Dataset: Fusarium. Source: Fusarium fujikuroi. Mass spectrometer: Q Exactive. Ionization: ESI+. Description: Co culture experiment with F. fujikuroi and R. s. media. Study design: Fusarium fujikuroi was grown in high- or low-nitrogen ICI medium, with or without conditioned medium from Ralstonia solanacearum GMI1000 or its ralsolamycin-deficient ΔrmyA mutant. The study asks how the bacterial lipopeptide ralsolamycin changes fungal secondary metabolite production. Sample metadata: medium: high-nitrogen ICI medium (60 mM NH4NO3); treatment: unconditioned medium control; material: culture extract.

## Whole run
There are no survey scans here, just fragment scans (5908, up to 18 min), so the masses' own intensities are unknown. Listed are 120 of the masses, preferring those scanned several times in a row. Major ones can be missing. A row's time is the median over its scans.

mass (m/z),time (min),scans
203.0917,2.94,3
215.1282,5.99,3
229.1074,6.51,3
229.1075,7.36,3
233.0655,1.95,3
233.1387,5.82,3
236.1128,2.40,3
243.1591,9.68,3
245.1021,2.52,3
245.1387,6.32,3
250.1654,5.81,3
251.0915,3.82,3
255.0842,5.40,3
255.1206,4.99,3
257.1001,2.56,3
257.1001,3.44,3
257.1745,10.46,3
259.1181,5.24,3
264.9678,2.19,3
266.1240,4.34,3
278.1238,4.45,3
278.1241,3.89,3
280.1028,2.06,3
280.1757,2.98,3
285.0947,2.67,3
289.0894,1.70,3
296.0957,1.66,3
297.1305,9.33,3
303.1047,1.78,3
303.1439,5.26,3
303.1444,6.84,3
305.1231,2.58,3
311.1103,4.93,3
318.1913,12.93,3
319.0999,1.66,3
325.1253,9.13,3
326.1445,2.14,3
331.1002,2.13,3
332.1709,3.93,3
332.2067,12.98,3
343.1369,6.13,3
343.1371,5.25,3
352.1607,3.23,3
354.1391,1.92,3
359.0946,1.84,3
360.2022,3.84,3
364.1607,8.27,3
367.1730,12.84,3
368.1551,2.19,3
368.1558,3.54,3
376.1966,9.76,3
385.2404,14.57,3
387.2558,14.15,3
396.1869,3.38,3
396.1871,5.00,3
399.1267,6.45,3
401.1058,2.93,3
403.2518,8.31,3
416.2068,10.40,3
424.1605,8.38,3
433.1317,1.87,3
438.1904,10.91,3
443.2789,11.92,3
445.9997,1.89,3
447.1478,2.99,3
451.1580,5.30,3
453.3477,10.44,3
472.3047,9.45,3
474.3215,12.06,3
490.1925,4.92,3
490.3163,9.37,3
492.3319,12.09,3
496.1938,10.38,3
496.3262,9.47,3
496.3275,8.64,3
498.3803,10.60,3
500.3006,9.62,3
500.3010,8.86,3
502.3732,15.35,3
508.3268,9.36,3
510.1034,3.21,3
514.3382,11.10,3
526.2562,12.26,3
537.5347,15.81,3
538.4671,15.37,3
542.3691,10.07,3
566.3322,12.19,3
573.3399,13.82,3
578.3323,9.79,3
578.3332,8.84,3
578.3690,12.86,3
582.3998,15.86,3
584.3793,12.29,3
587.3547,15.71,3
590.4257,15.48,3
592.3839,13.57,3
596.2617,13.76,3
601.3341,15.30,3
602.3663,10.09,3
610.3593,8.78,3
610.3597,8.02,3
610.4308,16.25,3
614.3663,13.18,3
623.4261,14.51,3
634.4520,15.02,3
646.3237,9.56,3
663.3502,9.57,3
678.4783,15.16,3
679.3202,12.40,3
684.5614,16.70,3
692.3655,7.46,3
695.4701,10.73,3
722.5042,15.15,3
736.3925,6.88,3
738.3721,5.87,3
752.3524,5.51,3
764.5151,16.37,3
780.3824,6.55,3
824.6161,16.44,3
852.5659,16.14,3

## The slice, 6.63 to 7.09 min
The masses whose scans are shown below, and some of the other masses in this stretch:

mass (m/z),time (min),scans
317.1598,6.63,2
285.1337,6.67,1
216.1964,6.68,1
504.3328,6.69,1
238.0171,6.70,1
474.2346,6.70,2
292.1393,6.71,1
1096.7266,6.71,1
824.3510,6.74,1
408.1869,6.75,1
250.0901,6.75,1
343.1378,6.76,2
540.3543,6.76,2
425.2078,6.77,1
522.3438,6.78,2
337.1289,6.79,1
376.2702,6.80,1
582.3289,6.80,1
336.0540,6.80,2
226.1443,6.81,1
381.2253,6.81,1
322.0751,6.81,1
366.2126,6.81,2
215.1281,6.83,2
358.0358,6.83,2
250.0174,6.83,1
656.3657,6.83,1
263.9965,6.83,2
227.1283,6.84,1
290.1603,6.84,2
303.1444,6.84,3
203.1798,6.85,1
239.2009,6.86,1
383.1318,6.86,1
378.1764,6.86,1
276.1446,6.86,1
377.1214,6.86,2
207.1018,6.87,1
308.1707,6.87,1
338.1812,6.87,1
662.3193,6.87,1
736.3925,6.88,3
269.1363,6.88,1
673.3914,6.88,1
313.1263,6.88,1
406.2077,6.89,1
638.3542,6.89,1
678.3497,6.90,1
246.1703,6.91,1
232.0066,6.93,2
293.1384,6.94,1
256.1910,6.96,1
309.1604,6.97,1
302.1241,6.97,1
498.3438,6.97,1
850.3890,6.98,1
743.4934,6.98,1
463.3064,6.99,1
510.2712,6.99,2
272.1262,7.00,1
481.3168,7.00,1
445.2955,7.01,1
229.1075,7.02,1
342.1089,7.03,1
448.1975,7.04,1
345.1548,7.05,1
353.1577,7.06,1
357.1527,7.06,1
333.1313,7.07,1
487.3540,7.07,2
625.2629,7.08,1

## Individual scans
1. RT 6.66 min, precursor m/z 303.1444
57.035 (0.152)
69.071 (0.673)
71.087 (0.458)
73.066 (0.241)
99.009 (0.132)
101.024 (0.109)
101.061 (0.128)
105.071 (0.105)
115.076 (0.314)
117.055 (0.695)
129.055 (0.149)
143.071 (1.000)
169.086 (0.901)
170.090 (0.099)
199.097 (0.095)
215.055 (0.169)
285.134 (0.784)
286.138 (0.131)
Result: Ion C14H23O7+, likely [M+H]+ of C14H22O7; structure open. Confidence 0.82.
Annotated peaks: 57.035 C3H5O+ | 69.071 C5H9+ | 71.087 C5H11+ | 73.066 C4H9O+ | 99.009 C4H3O3+ | 101.024 C4H5O3+ | 101.061 C5H9O2+ | 105.071 C8H9+ | 115.076 C6H11O2+ | 117.055 C5H9O3+ | 129.055 C6H9O3+ | 169.086 C9H13O3+ | 199.097 C10H15O4+ | 215.055 C9H11O6+ loss of C5H12O | 285.134 C14H21O6+ loss of H2O

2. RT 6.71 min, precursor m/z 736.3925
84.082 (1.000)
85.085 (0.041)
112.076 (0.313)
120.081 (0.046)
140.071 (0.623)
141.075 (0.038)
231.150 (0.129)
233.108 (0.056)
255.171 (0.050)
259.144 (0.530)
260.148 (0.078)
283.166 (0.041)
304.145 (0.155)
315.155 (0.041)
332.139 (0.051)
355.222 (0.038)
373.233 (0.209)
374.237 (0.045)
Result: By mass alone: 112.076 C6H10NO+, 84.082 C5H10N+. No confident formula. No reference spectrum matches.

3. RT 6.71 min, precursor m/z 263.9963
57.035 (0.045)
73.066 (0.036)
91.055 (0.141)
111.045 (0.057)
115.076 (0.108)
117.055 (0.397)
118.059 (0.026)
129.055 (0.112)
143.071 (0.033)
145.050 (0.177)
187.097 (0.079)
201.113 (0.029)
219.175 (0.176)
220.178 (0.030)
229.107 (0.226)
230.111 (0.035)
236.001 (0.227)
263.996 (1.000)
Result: Losses from the precursor: CO to 236.001. By mass alone: 57.035 C3H5O+. No confident formula. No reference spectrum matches.

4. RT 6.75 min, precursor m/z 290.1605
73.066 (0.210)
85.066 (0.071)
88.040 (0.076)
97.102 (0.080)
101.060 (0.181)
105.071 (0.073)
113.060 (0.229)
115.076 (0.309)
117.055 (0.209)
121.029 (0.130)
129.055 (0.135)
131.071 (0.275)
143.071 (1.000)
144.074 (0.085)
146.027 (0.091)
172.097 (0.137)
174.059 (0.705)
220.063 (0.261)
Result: Ion C13H24NO6+, likely [M+NH4]+ of C13H20O6; structure open. Confidence 0.77.
Annotated peaks: 73.066 C4H9O+ | 85.066 C5H9O+ | 97.102 C7H13+ | 101.060 C5H9O2+ | 105.071 C8H9+ | 113.060 C6H9O2+ | 115.076 C6H11O2+ | 117.055 C5H9O3+ | 121.029 C7H5O2+ | 129.055 C6H9O3+ | 131.071 C6H11O3+ | 172.097 C8H14NO3+

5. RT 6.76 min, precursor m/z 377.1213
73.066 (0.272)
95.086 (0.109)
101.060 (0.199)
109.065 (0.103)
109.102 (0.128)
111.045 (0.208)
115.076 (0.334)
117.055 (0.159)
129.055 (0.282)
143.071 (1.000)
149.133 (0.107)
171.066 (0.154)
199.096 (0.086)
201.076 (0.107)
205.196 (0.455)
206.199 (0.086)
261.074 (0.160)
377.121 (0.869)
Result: By mass alone: 149.133 C11H17+, 129.055 C6H9O3+, 117.055 C5H9O3+, 115.076 C6H11O2+, 109.102 C8H13+, 109.065 C7H9O+, 101.060 C5H9O2+, 95.086 C7H11+, 73.066 C4H9O+. No confident formula. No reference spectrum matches.

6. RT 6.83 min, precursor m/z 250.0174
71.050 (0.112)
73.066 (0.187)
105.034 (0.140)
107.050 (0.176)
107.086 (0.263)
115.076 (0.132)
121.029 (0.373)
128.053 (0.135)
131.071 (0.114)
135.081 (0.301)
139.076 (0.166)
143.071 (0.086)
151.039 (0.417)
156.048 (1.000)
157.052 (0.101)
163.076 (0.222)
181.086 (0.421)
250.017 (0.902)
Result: By mass alone: 107.050 C7H7O+. No confident formula. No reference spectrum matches.

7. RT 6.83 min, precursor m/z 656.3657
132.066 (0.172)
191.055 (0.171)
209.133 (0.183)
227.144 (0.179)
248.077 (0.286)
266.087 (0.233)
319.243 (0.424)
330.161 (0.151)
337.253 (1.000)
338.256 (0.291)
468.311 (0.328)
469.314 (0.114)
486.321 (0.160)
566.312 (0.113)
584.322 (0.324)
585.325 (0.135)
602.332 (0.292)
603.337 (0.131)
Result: By mass alone: 132.066 C5H10NO3+. No confident formula. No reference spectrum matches. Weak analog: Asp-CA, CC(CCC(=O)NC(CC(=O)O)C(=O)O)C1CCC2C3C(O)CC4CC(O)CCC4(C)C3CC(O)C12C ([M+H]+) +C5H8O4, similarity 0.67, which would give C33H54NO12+.

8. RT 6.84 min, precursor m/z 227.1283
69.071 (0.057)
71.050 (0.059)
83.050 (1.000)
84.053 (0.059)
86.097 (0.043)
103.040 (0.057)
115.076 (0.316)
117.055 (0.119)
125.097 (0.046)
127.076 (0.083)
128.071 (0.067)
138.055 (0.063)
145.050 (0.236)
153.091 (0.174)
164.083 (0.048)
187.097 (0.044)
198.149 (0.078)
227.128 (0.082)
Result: Ion formula probably C12H19O4+. Confidence 0.52.
Annotated peaks: 69.071 C5H9+ | 71.050 C4H7O+ | 83.050 C5H7O+ | 103.040 C4H7O3+ | 115.076 C6H11O2+ | 117.055 C5H9O3+ | 125.097 C8H13O+ | 127.076 C7H11O2+ | 145.050 C6H9O4+ loss of C6H10 | 153.091 C9H13O2+ loss of C3H6O2 | 187.097 C9H15O4+ loss of C3H4 | 227.128 C12H19O4+ precursor

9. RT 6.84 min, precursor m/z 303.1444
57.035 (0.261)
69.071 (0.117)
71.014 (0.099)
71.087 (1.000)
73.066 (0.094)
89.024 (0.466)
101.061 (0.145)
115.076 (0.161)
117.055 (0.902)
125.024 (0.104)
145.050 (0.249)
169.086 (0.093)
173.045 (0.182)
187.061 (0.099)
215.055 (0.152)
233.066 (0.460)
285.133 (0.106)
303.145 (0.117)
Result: Ion C14H23O7+, likely [M+H]+ of C14H22O7; structure open. A better scan would help confirm this. Confidence 0.71.
Annotated peaks: 57.035 C3H5O+ | 69.071 C5H9+ | 71.014 C3H3O2+ | 71.087 C5H11+ | 73.066 C4H9O+ | 89.024 C3H5O3+ | 101.061 C5H9O2+ | 115.076 C6H11O2+ | 117.055 C5H9O3+ | 125.024 C6H5O3+ | 145.050 C6H9O4+ | 169.086 C9H13O3+ | 173.045 C7H9O5+ | 187.061 C8H11O5+ | 215.055 C9H11O6+ loss of C5H12O | 233.066 C9H13O7+ loss of C5H10 | 285.133 C14H21O6+ loss of H2O | 303.145 C14H23O7+ precursor

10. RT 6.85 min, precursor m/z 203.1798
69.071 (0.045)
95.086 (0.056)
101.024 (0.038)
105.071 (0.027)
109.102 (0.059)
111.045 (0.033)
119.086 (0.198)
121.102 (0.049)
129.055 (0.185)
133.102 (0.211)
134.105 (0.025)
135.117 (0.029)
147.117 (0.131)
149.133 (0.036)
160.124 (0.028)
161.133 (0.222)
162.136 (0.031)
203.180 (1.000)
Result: The ion is C15H23+. Confidence 0.99.
Annotated peaks: 69.071 C5H9+ | 95.086 C7H11+ | 105.071 C8H9+ loss of C7H14 | 109.102 C8H13+ loss of C7H10 | 119.086 C9H11+ loss of C6H12 | 121.102 C9H13+ loss of C6H10 | 133.102 C10H13+ loss of C5H10 | 135.117 C10H15+ loss of C5H8 | 147.117 C11H15+ loss of C4H8 | 149.133 C11H17+ loss of C4H6 | 160.124 C12H16+• | 161.133 C12H17+ loss of C3H6 | 203.180 C15H23+ precursor

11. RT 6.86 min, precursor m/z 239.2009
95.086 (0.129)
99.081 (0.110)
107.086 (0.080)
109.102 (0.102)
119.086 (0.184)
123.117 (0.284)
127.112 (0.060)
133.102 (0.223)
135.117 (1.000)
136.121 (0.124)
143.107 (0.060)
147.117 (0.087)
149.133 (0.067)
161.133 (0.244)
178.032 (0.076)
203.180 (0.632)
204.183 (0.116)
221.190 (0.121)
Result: Ion C15H27O2+, likely [M+H]+ of C15H26O2; structure open. Confidence 0.75.
Chance of each structure for C15H26O2 [M+H]+: Bisabolol oxide A, CC1=CCC(C2(C)CCC(O)C(C)(C)O2)CC1 0.22 | Bisabolol oxide B, CC1=CCC(C2(C)CCC(C(C)(C)O)O2)CC1 0.07 | Armillariol A, CC1=CCC(C(C)=CCC(O)C(C)(C)O)CC1 0.05 | other 0.66
Annotated peaks: 95.086 C7H11+ | 99.081 C6H11O+ | 107.086 C8H11+ | 109.102 C8H13+ | 119.086 C9H11+ | 123.117 C9H15+ | 127.112 C8H15O+ | 135.117 C10H15+ | 143.107 C8H15O2+ loss of C7H12 | 149.133 C11H17+ loss of C4H10O2 | 161.133 C12H17+ | 203.180 C15H23+ loss of 2 H2O | 221.190 C15H25O+ loss of H2O

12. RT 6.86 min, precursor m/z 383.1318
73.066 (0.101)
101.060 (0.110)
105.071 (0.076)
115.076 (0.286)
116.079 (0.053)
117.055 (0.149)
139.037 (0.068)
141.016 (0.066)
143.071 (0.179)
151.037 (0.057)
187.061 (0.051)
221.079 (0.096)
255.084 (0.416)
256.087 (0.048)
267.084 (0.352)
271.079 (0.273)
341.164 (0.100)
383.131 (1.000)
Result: By mass alone: 117.055 C5H9O3+, 105.071 C8H9+, 101.060 C5H9O2+, 73.066 C4H9O+. Candidate ion formulas, none certain: C16H24NaO9+ 0.19. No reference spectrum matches.

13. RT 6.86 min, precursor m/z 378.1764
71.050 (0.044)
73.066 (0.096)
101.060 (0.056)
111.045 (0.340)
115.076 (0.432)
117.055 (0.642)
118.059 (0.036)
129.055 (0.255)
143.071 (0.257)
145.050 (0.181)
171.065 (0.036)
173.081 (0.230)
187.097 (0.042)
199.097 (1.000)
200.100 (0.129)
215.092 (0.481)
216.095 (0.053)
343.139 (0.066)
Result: Candidate ion formulas, none certain: C16H28NO9+ 0.82. If right, neutral C16H24O9, [M+NH4]+. If C16H28NO9+: fragments: 343.139 C16H23O8+, 215.092 C10H15O5+, 199.097 C10H15O4+, 187.097 C9H15O4+, 173.081 C8H13O4+, 145.050 C6H9O4+, 129.055 C6H9O3+, 117.055 C5H9O3+, 115.076 C6H11O2+, 111.045 C6H7O2+, 101.060 C5H9O2+, 73.066 C4H9O+, 71.050 C4H7O+. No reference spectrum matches.

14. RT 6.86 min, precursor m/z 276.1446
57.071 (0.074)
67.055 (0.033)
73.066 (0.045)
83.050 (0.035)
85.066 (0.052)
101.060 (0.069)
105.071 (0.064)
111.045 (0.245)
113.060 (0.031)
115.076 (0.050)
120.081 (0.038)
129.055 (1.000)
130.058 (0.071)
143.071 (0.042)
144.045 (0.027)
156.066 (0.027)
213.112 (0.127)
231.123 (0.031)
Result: Ion formula probably C12H22NO6+. This spectrum alone may not be enough to confirm it. Confidence 0.65.
Annotated peaks: 57.071 C4H9+ | 73.066 C4H9O+ | 85.066 C5H9O+ | 101.060 C5H9O2+ | 105.071 C8H9+ | 111.045 C6H7O2+ | 115.076 C6H11O2+ | 129.055 C6H9O3+ | 213.112 C11H17O4+ loss of CH5NO2

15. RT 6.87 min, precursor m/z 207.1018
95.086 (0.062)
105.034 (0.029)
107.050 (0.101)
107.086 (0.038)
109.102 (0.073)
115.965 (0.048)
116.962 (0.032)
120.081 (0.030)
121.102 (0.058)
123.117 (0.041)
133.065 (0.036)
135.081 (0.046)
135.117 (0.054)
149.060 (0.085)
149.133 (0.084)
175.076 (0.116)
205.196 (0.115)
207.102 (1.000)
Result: Losses from the precursor: CH4O to 175.076, C3H2O3 to 121.102. By mass alone: 135.117 C10H15+, 121.102 C9H13+, 109.102 C8H13+, 107.086 C8H11+, 107.050 C7H7O+, 95.086 C7H11+. No confident formula. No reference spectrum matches.

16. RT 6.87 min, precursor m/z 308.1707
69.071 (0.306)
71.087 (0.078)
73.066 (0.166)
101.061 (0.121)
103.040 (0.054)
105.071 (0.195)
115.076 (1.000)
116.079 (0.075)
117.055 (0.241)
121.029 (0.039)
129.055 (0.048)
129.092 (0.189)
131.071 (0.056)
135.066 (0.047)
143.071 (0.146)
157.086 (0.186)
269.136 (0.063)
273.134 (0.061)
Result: Ion formula probably C13H26NO7+. This ion alone may not settle the call. Confidence 0.61.
Annotated peaks: 69.071 C5H9+ | 71.087 C5H11+ | 73.066 C4H9O+ | 101.061 C5H9O2+ | 103.040 C4H7O3+ | 105.071 C8H9+ | 115.076 C6H11O2+ | 117.055 C5H9O3+ | 129.055 C6H9O3+ | 129.092 C7H13O2+ | 131.071 C6H11O3+ | 135.066 C5H11O4+ | 157.086 C8H13O3+ | 273.134 C13H21O6+ loss of H2O + NH3

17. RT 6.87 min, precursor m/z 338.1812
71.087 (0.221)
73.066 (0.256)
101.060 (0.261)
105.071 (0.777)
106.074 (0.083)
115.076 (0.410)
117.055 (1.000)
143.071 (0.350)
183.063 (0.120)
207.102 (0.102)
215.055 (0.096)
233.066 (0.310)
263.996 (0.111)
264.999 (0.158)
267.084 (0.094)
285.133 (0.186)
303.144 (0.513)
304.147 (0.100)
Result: Losses from the precursor: H2O + NH3 to 303.144. Candidate ion formulas, none certain: C14H28NO8+ 0.69. If right, neutral C14H24O8, [M+NH4]+. If C14H28NO8+: assigned ions: 303.144 C14H23O7+, 285.133 C14H21O6+, 207.102 C12H15O3+, 117.055 C5H9O3+, 115.076 C6H11O2+, 105.071 C8H9+, 101.060 C5H9O2+, 73.066 C4H9O+, 71.087 C5H11+. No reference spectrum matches.

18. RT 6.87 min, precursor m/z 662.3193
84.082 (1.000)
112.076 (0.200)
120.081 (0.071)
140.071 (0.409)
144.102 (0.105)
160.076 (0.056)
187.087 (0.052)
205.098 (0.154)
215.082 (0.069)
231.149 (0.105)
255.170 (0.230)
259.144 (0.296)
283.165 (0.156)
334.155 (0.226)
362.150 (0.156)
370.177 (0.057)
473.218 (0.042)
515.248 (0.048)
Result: Ion formula probably C35H44N5O8+. Confidence 0.77.
Annotated peaks: 84.082 C5H10N+ | 112.076 C6H10NO+ | 120.081 C8H10N+ | 140.071 C7H10NO2+ | 144.102 C7H14NO2+ | 160.076 C10H10NO+ | 187.087 C11H11N2O+ | 205.098 C11H13N2O2+ | 215.082 C12H11N2O2+ | 231.149 C14H19N2O+ | 255.170 C13H23N2O3+ | 259.144 C15H19N2O2+ | 283.165 C14H23N2O4+ | 334.155 C20H20N3O2+ | 362.150 C21H20N3O3+ | 370.177 C20H24N3O4+ | 515.248 C33H31N4O2+

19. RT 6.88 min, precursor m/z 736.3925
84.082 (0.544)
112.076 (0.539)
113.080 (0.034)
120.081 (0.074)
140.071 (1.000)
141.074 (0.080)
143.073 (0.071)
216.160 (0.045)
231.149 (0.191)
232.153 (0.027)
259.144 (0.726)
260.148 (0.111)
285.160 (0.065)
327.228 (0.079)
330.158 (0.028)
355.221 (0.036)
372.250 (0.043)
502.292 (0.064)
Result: By mass alone: 120.081 C8H10N+, 112.076 C6H10NO+, 84.082 C5H10N+. No confident formula. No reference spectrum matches.

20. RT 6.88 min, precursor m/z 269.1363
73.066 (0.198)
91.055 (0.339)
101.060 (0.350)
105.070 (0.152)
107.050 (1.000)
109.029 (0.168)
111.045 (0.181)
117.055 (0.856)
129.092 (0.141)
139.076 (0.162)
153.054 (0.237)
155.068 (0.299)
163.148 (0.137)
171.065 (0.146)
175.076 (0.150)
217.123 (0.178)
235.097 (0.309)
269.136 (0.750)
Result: By mass alone: 129.092 C7H13O2+, 117.055 C5H9O3+, 105.070 C8H9+, 101.060 C5H9O2+, 91.055 C7H7+, 73.066 C4H9O+. No confident formula. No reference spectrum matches.

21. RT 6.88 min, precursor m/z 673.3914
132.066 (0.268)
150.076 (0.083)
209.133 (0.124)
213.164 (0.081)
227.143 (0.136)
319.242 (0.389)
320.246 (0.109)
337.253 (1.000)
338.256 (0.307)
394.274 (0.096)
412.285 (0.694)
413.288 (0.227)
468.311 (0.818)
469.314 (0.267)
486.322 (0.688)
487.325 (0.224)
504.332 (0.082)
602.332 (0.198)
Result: By mass alone: 132.066 C5H10NO3+. No confident formula. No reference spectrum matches.

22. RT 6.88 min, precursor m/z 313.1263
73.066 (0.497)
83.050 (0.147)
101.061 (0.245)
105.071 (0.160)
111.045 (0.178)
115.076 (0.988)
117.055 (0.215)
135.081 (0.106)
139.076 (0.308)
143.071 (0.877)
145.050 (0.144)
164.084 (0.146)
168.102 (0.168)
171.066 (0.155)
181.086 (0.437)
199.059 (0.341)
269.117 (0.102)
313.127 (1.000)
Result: By mass alone: 117.055 C5H9O3+, 115.076 C6H11O2+, 111.045 C6H7O2+, 105.071 C8H9+, 101.061 C5H9O2+, 83.050 C5H7O+, 73.066 C4H9O+. Candidate ion formulas, none certain: C13H22NaO7+ 0.08. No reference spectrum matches.

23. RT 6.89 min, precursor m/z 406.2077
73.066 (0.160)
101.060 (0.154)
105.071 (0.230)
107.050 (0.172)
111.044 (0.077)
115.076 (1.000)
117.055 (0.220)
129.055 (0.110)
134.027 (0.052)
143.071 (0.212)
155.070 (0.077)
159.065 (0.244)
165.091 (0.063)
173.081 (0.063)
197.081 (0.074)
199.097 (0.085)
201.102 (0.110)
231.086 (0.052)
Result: Candidate ion formulas, none certain: C18H32NO9+ 0.81. If right, neutral C18H28O9, [M+NH4]+. If C18H32NO9+: peaks explained: 231.086 C10H15O6+, 199.097 C10H15O4+, 197.081 C10H13O4+, 173.081 C8H13O4+, 165.091 C10H13O2+, 159.065 C7H11O4+, 155.070 C8H11O3+, 129.055 C6H9O3+, 117.055 C5H9O3+, 115.076 C6H11O2+, 111.044 C6H7O2+, 107.050 C7H7O+, 105.071 C8H9+, 101.060 C5H9O2+, 73.066 C4H9O+. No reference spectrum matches.

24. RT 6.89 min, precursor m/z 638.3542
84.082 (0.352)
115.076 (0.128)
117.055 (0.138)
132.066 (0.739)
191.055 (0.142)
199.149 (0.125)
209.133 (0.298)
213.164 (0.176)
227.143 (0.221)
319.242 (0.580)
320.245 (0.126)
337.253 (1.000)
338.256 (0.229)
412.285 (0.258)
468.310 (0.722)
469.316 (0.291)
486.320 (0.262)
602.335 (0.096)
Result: Ion formula probably C33H52NO11+. Confidence 0.72.
Annotated peaks: 84.082 C5H10N+ | 115.076 C6H11O2+ | 117.055 C5H9O3+ | 132.066 C5H10NO3+ | 191.055 C7H11O6+ | 199.149 C15H19+ | 209.133 C16H17+ | 213.164 C16H21+ | 227.143 C16H19O+ | 319.242 C24H31+ | 337.253 C24H33O+ | 412.285 C26H38NO3+ | 486.320 C26H46O8+• | 602.335 C33H48NO9+ loss of 2 H2O

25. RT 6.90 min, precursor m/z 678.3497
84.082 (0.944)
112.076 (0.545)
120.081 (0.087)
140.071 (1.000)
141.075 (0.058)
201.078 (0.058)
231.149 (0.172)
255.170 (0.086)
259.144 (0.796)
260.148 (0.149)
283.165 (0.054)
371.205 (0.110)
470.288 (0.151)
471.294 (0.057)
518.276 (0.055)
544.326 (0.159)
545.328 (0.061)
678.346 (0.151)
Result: By mass alone: 120.081 C8H10N+, 84.082 C5H10N+. No confident formula. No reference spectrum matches.

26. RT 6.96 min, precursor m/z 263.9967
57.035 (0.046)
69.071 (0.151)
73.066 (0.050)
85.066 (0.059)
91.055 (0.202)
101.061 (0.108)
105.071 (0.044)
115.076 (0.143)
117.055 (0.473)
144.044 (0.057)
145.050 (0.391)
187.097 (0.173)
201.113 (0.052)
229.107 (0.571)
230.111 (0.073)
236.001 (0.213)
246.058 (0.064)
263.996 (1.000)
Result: By mass alone: 57.035 C3H5O+. No confident formula. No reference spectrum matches.

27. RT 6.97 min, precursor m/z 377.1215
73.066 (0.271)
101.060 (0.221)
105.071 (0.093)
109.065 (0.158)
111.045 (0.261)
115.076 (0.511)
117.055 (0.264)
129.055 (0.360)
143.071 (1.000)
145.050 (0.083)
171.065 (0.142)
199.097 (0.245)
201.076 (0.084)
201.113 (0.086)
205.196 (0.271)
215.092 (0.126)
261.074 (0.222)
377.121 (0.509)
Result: By mass alone: 129.055 C6H9O3+, 117.055 C5H9O3+, 111.045 C6H7O2+, 109.065 C7H9O+, 105.071 C8H9+, 101.060 C5H9O2+, 73.066 C4H9O+. Candidate ion formulas, none certain: C19H21O8+ 0.39. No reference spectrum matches.

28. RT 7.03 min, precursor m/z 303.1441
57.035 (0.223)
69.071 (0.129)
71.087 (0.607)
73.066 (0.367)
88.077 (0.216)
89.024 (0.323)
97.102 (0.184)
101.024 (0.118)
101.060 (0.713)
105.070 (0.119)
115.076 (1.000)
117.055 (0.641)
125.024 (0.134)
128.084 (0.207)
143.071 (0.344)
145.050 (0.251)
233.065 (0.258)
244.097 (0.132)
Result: Ion formula probably C14H23O7+. This ion alone may not settle the call. Confidence 0.69.
Annotated peaks: 57.035 C3H5O+ | 69.071 C5H9+ | 71.087 C5H11+ | 73.066 C4H9O+ | 89.024 C3H5O3+ | 97.102 C7H13+ | 101.024 C4H5O3+ | 101.060 C5H9O2+ | 105.070 C8H9+ | 115.076 C6H11O2+ | 117.055 C5H9O3+ | 125.024 C6H5O3+ | 145.050 C6H9O4+ | 233.065 C9H13O7+ loss of C5H10

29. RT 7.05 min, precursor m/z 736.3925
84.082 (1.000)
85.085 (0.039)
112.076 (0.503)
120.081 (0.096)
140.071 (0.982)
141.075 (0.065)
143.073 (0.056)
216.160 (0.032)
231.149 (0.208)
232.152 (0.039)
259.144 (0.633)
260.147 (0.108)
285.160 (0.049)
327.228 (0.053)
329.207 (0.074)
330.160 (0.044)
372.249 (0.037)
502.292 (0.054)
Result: By mass alone: 120.081 C8H10N+, 84.082 C5H10N+. No confident formula. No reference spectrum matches.

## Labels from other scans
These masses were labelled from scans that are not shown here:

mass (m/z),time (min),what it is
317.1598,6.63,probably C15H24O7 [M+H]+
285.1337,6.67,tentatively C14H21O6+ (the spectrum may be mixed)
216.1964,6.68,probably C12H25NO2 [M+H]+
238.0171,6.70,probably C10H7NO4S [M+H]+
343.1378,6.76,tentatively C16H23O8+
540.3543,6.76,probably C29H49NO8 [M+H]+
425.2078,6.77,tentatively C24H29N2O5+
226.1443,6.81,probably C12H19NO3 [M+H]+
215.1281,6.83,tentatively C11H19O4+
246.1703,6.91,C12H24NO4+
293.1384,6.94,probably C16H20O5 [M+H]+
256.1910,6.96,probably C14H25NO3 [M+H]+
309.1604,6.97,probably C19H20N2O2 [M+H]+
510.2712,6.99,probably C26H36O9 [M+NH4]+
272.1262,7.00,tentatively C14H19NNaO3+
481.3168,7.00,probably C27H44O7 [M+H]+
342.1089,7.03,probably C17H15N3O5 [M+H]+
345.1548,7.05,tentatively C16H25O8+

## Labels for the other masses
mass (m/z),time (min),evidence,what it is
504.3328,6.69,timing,probably [M+H-2H2O]+ of the molecule that gives 540.3543 (C29H49NO8)
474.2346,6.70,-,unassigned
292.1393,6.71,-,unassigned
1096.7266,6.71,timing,probably [2M+NH4]+ of the molecule that gives 540.3543 (C29H49NO8)
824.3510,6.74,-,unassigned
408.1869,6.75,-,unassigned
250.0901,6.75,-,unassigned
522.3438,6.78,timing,probably [M+H-H2O]+ of the molecule that gives 540.3543 (C29H49NO8)
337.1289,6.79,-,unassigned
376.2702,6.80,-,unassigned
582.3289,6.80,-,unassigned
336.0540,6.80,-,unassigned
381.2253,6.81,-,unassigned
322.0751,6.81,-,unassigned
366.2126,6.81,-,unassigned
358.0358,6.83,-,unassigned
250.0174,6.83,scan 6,unassigned
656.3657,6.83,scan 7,unassigned
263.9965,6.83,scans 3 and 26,unassigned
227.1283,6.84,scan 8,tentatively C12H19O4+
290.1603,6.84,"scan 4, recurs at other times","probably C13H20O6 [M+NH4]+ (perhaps background, or a peak's tail)"
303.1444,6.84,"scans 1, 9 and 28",probably C14H22O7 [M+H]+
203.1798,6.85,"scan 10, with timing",probably [M+H-2H2O]+ of the molecule that gives 239.2009 (C15H26O2)
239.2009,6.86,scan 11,probably C15H26O2 [M+H]+
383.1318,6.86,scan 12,unassigned
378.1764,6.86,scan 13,unassigned
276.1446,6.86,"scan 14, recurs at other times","tentatively C12H22NO6+ (perhaps background, or a peak's tail)"
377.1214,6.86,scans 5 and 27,unassigned
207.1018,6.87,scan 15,unassigned
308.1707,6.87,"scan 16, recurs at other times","tentatively C13H26NO7+ (perhaps background, or a peak's tail)"
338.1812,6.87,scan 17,unassigned
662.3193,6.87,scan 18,tentatively C35H44N5O8+
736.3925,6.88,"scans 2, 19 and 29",unassigned
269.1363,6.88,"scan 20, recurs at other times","unassigned (perhaps background, or a peak's tail)"
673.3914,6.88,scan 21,unassigned
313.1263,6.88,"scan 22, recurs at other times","unassigned (perhaps background, or a peak's tail)"
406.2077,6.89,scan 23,unassigned
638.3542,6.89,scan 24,tentatively C33H52NO11+
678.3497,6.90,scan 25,unassigned
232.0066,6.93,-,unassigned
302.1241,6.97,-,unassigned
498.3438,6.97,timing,probably [M+NH4]+ of the molecule that gives 481.3168 (C27H44O7)
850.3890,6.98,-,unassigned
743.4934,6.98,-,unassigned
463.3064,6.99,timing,probably [M+H-H2O]+ of the molecule that gives 481.3168 (C27H44O7)
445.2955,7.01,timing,probably [M+H-2H2O]+ of the molecule that gives 481.3168 (C27H44O7)
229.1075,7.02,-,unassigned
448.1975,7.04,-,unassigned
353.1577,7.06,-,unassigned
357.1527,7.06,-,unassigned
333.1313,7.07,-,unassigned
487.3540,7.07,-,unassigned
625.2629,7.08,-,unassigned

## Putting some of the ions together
- At 6.76 min, 4 masses probably come from one molecule, C29H49NO8: 540.3543 [M+H]+, 522.3438 [M+H-H2O]+, 504.3328 [M+H-2H2O]+ and 1096.7266 [2M+NH4]+.
- At 6.86 min, 2 masses probably come from one molecule, C15H26O2: 239.2009 [M+H]+ and 203.1798 [M+H-2H2O]+.
- At 7.00 min, 4 masses probably come from one molecule, C27H44O7: 481.3168 [M+H]+, 498.3438 [M+NH4]+, 463.3064 [M+H-H2O]+ and 445.2955 [M+H-2H2O]+.